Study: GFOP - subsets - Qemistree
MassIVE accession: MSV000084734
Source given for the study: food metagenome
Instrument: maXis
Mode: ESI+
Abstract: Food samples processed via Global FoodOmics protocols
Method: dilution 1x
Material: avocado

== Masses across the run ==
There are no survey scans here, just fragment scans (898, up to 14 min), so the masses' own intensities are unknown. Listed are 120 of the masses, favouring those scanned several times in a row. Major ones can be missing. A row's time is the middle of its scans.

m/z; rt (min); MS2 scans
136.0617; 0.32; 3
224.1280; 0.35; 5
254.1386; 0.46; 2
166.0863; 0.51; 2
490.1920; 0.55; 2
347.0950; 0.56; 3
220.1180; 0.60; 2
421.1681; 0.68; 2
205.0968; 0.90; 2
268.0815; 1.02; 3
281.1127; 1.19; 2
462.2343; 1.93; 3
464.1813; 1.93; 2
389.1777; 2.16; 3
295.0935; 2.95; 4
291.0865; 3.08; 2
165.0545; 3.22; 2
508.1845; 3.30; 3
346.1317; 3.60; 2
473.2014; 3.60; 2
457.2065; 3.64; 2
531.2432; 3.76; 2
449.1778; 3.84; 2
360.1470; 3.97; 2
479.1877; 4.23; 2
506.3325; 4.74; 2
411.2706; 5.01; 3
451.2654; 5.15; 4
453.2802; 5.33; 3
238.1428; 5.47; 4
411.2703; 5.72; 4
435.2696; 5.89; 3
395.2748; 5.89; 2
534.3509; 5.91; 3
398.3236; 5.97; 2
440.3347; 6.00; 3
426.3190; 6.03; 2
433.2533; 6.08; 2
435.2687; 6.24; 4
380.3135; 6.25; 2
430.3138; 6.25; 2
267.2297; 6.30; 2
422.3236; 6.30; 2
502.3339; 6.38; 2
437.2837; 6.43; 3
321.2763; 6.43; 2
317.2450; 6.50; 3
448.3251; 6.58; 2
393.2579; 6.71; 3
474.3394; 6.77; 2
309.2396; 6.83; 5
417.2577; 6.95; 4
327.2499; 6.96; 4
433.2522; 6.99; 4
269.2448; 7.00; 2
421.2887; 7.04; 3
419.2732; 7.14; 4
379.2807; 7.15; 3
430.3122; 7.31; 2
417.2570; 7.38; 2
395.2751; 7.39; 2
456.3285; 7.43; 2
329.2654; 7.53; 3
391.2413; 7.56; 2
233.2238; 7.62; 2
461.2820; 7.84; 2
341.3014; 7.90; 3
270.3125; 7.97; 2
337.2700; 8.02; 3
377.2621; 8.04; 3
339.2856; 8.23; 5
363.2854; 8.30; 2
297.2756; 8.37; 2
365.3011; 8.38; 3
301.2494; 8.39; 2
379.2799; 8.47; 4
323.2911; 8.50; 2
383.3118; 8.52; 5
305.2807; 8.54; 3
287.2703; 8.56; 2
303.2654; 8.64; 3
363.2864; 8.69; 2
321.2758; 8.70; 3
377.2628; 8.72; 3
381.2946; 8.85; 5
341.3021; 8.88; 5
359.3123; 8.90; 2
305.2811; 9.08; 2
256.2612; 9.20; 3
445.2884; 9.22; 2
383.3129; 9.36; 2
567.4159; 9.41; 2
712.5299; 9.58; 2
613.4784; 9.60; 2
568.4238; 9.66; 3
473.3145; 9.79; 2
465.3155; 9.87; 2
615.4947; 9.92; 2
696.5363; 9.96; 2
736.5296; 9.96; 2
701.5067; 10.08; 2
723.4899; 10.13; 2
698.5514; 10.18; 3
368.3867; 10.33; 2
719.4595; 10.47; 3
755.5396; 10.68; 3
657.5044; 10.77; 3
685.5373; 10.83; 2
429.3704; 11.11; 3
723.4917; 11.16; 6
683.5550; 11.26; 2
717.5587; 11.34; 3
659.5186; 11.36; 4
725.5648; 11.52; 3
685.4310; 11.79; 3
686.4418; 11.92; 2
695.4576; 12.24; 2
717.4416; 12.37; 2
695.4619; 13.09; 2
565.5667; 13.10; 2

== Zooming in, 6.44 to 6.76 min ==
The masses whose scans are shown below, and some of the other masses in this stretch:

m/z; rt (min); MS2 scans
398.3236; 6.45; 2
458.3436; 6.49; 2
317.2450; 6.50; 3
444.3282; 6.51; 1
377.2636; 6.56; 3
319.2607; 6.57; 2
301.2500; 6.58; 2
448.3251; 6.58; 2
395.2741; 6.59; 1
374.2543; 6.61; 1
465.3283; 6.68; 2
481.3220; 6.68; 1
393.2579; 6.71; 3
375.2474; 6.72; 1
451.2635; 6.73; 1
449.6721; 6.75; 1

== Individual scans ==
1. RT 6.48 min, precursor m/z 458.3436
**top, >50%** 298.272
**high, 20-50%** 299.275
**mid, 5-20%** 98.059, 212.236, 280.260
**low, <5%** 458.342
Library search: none. Formula candidates: C25H48NO6+, score 0.37; C25H49NO4P+, score 0.08.

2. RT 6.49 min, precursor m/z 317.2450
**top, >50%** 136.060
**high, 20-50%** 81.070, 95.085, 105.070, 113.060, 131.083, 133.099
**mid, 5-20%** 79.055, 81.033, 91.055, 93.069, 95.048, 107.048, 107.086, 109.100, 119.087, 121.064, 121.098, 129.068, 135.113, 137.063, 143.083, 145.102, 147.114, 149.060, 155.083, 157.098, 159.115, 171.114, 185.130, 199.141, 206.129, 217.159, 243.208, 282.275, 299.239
Tentative composition C21H33O2+. A better scan would help confirm this. Confidence 0.75.
Annotated peaks: 299.239 C21H31O+; 243.208 C18H27+; 217.159 C15H21O+; 159.115 C12H15+; 149.060 C9H9O2+; 145.102 C11H13+; 129.068 C10H9+; 121.064 C8H9O+; 119.087 C9H11+; 113.060 C6H9O2+; 109.100 C8H13+; 107.086 C8H11+; 107.048 C7H7O+; 105.070 C8H9+; 95.085 C7H11+; 95.048 C6H7O+; 93.069 C7H9+; 91.055 C7H7+; 81.070 C6H9+; 81.033 C5H5O+; 79.055 C6H7+

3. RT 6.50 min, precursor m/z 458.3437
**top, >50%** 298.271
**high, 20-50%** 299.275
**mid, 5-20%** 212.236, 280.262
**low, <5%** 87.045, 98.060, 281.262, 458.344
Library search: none. Formula candidates: C25H48NO6+, score 0.80. If right, neutral C25H47NO6, [M+H]+. If C25H48NO6+: assigned ions: 298.271 C18H36NO2+, 280.262 C18H34NO+, 212.236 C14H30N+, 98.060 C5H8NO+.

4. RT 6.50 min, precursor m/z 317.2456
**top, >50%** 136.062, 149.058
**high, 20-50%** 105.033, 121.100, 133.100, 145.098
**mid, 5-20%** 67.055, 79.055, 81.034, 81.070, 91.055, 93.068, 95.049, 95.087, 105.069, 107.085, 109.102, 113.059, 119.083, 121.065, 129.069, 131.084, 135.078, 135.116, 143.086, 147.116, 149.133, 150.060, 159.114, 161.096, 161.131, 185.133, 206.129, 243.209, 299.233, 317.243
Tentative composition C21H33O2+. Confidence 0.77.
Annotated peaks: 299.233 C21H31O+; 243.209 C18H27+; 185.133 C14H17+; 161.131 C12H17+; 161.096 C11H13O+; 149.133 C11H17+; 149.058 C9H9O2+; 147.116 C11H15+; 143.086 C11H11+; 135.116 C10H15+; 133.100 C10H13+; 131.084 C10H11+; 129.069 C10H9+; 121.100 C9H13+; 121.065 C8H9O+; 113.059 C6H9O2+; 109.102 C8H13+; 107.085 C8H11+; 105.069 C8H9+; 105.033 C7H5O+; 95.087 C7H11+; 95.049 C6H7O+; 93.068 C7H9+; 91.055 C7H7+; 81.070 C6H9+; 81.034 C5H5O+; 79.055 C6H7+; 67.055 C5H7+

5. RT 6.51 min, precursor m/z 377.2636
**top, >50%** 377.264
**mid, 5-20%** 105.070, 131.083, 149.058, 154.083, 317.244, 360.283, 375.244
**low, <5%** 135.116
Tentative composition C21H38NaO4+. Confidence 0.63.
Annotated peaks: 377.264 precursor; 317.244 C19H34NaO2+; 149.058 C7H10NaO2+; 135.116 C10H15+; 105.070 C8H9+

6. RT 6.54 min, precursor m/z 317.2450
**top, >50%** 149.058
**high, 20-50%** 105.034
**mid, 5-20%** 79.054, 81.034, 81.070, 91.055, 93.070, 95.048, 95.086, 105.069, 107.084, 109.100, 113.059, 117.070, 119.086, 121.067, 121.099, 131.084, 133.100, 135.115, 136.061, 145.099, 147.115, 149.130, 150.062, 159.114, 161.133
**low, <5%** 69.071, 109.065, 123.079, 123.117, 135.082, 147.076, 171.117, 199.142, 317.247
Tentative composition C21H33O2+. A better scan would help confirm this. Confidence 0.75.
Annotated peaks: 317.247 precursor; 171.117 C13H15+; 161.133 C12H17+; 149.058 C9H9O2+; 135.115 C10H15+; 133.100 C10H13+; 131.084 C10H11+; 121.099 C9H13+; 119.086 C9H11+; 117.070 C9H9+; 113.059 C6H9O2+; 109.100 C8H13+; 107.084 C8H11+; 105.069 C8H9+; 105.034 C7H5O+; 95.086 C7H11+; 95.048 C6H7O+; 93.070 C7H9+; 91.055 C7H7+; 81.070 C6H9+; 81.034 C5H5O+; 79.054 C6H7+

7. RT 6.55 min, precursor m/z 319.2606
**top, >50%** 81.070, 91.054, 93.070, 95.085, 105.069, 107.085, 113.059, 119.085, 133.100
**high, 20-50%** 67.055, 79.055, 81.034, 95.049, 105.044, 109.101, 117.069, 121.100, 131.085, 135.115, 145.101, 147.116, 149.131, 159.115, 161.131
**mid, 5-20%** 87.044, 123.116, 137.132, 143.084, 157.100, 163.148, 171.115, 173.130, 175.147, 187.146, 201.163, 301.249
The ion is C21H35O2+. Confidence 1.00.
Annotated peaks: 301.249 C21H33O+; 201.163 C15H21+; 187.146 C14H19+; 175.147 C13H19+; 171.115 C13H15+; 163.148 C12H19+; 161.131 C12H17+; 159.115 C12H15+; 157.100 C12H13+; 149.131 C11H17+; 147.116 C11H15+; 145.101 C11H13+; 143.084 C11H11+; 137.132 C10H17+; 135.115 C10H15+; 133.100 C10H13+; 131.085 C10H11+; 123.116 C9H15+; 121.100 C9H13+; 119.085 C9H11+; 117.069 C9H9+; 113.059 C6H9O2+; 109.101 C8H13+; 107.085 C8H11+; 105.069 C8H9+; 95.085 C7H11+; 95.049 C6H7O+; 93.070 C7H9+; 91.054 C7H7+; 87.044 C4H7O2+; 81.070 C6H9+; 81.034 C5H5O+; 79.055 C6H7+; 67.055 C5H7+

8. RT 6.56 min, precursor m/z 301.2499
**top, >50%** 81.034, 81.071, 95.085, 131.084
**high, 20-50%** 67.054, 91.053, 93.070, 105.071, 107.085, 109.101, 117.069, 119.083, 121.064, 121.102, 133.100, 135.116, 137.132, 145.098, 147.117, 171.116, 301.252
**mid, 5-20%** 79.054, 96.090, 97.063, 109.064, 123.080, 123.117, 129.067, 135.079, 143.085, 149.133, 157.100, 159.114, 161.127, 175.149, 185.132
The ion is C21H33O+. Confidence 0.99.
Annotated peaks: 301.252 precursor; 185.132 C14H17+; 175.149 C13H19+; 171.116 C13H15+; 157.100 C12H13+; 149.133 C11H17+; 147.117 C11H15+; 143.085 C11H11+; 137.132 C10H17+; 135.116 C10H15+; 135.079 C9H11O+; 133.100 C10H13+; 131.084 C10H11+; 123.117 C9H15+; 123.080 C8H11O+; 121.102 C9H13+; 121.064 C8H9O+; 117.069 C9H9+; 109.101 C8H13+; 109.064 C7H9O+; 107.085 C8H11+; 105.071 C8H9+; 97.063 C6H9O+; 95.085 C7H11+; 93.070 C7H9+; 91.053 C7H7+; 81.071 C6H9+; 81.034 C5H5O+; 79.054 C6H7+; 67.054 C5H7+

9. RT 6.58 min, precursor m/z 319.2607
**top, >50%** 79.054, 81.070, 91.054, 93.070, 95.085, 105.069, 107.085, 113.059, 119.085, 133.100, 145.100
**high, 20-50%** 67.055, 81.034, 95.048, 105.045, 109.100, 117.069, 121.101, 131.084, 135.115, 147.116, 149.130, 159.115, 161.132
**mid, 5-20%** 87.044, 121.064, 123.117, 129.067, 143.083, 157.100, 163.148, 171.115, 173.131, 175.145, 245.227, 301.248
The ion is C21H35O2+. Confidence 1.00.
Annotated peaks: 245.227 C18H29+; 173.131 C13H17+; 171.115 C13H15+; 163.148 C12H19+; 161.132 C12H17+; 159.115 C12H15+; 157.100 C12H13+; 147.116 C11H15+; 145.100 C11H13+; 135.115 C10H15+; 133.100 C10H13+; 131.084 C10H11+; 123.117 C9H15+; 121.101 C9H13+; 121.064 C8H9O+; 119.085 C9H11+; 117.069 C9H9+; 113.059 C6H9O2+; 109.100 C8H13+; 107.085 C8H11+; 105.069 C8H9+; 95.085 C7H11+; 95.048 C6H7O+; 93.070 C7H9+; 91.054 C7H7+; 87.044 C4H7O2+; 81.070 C6H9+; 81.034 C5H5O+; 79.054 C6H7+; 67.055 C5H7+

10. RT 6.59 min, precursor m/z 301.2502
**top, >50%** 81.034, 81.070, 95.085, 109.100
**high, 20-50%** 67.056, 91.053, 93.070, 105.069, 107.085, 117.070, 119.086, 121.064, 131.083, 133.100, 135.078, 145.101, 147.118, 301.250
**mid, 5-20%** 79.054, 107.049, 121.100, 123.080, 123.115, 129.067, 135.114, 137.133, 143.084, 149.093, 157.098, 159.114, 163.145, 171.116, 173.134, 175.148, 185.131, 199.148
The ion is C21H33O+. Confidence 0.99.
Annotated peaks: 301.250 precursor; 199.148 C15H19+; 185.131 C14H17+; 175.148 C13H19+; 173.134 C13H17+; 171.116 C13H15+; 147.118 C11H15+; 145.101 C11H13+; 143.084 C11H11+; 137.133 C10H17+; 133.100 C10H13+; 123.115 C9H15+; 123.080 C8H11O+; 121.100 C9H13+; 121.064 C8H9O+; 119.086 C9H11+; 117.070 C9H9+; 109.100 C8H13+; 107.085 C8H11+; 107.049 C7H7O+; 105.069 C8H9+; 95.085 C7H11+; 93.070 C7H9+; 91.053 C7H7+; 81.070 C6H9+; 81.034 C5H5O+; 79.054 C6H7+; 67.056 C5H7+

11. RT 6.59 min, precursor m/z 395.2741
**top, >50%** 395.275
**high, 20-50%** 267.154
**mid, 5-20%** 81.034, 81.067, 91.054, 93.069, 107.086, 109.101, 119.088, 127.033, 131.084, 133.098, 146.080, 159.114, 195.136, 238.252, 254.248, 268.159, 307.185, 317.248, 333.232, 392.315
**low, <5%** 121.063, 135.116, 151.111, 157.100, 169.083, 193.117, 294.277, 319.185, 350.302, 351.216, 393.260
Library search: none. Formula candidates: C18H39N2O7+, score 0.08. Fragments with one fitting formula: 146.080 C6H12NO3+.

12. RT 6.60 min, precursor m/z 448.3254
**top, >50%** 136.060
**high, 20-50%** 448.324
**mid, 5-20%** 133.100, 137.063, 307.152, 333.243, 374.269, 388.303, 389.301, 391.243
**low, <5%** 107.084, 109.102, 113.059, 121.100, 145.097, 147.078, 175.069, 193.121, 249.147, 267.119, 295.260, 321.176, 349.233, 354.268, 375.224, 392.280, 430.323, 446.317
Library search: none. Formula candidates: C23H46NO7+, score 0.42. Neutral losses: C2H4O2 to 388.303.

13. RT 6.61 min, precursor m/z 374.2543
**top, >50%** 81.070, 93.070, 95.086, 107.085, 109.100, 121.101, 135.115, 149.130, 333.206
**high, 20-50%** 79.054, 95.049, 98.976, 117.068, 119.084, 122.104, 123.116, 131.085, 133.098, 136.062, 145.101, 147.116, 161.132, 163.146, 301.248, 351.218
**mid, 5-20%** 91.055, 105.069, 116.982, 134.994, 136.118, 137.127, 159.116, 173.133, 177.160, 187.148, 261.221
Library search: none. No confident formula. Fragments with one fitting formula: 81.070 C6H9+.

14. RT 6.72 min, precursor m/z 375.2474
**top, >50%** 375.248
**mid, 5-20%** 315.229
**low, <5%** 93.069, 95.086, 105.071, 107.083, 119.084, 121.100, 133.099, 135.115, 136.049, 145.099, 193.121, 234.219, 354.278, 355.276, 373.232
Tentative composition C21H36NaO4+. A better scan would help confirm this. Confidence 0.79.
Annotated peaks: 375.248 precursor; 315.229 C19H32NaO2+; 105.071 C8H9+; 95.086 C7H11+

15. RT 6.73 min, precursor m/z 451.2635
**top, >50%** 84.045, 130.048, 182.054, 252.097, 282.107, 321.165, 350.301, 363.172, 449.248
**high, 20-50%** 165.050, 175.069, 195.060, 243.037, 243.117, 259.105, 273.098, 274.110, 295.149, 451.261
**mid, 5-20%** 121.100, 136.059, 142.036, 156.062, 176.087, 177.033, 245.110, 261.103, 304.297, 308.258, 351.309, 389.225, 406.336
Tentative composition C23H40NaO7+. A better scan would help confirm this.

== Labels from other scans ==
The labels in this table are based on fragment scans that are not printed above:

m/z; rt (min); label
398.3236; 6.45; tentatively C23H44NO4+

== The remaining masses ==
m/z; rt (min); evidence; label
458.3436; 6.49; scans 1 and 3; no label
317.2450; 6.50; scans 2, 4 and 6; tentatively C21H33O2+
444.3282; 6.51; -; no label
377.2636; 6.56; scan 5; tentatively C21H38NaO4+
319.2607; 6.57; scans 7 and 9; C21H35O2+
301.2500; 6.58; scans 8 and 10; C21H33O+
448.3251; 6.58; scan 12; no label
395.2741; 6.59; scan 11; no label
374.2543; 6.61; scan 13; no label
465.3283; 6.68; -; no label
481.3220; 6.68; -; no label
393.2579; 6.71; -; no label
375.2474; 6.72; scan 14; tentatively C21H36NaO4+
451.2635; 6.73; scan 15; tentatively C23H40NaO7+
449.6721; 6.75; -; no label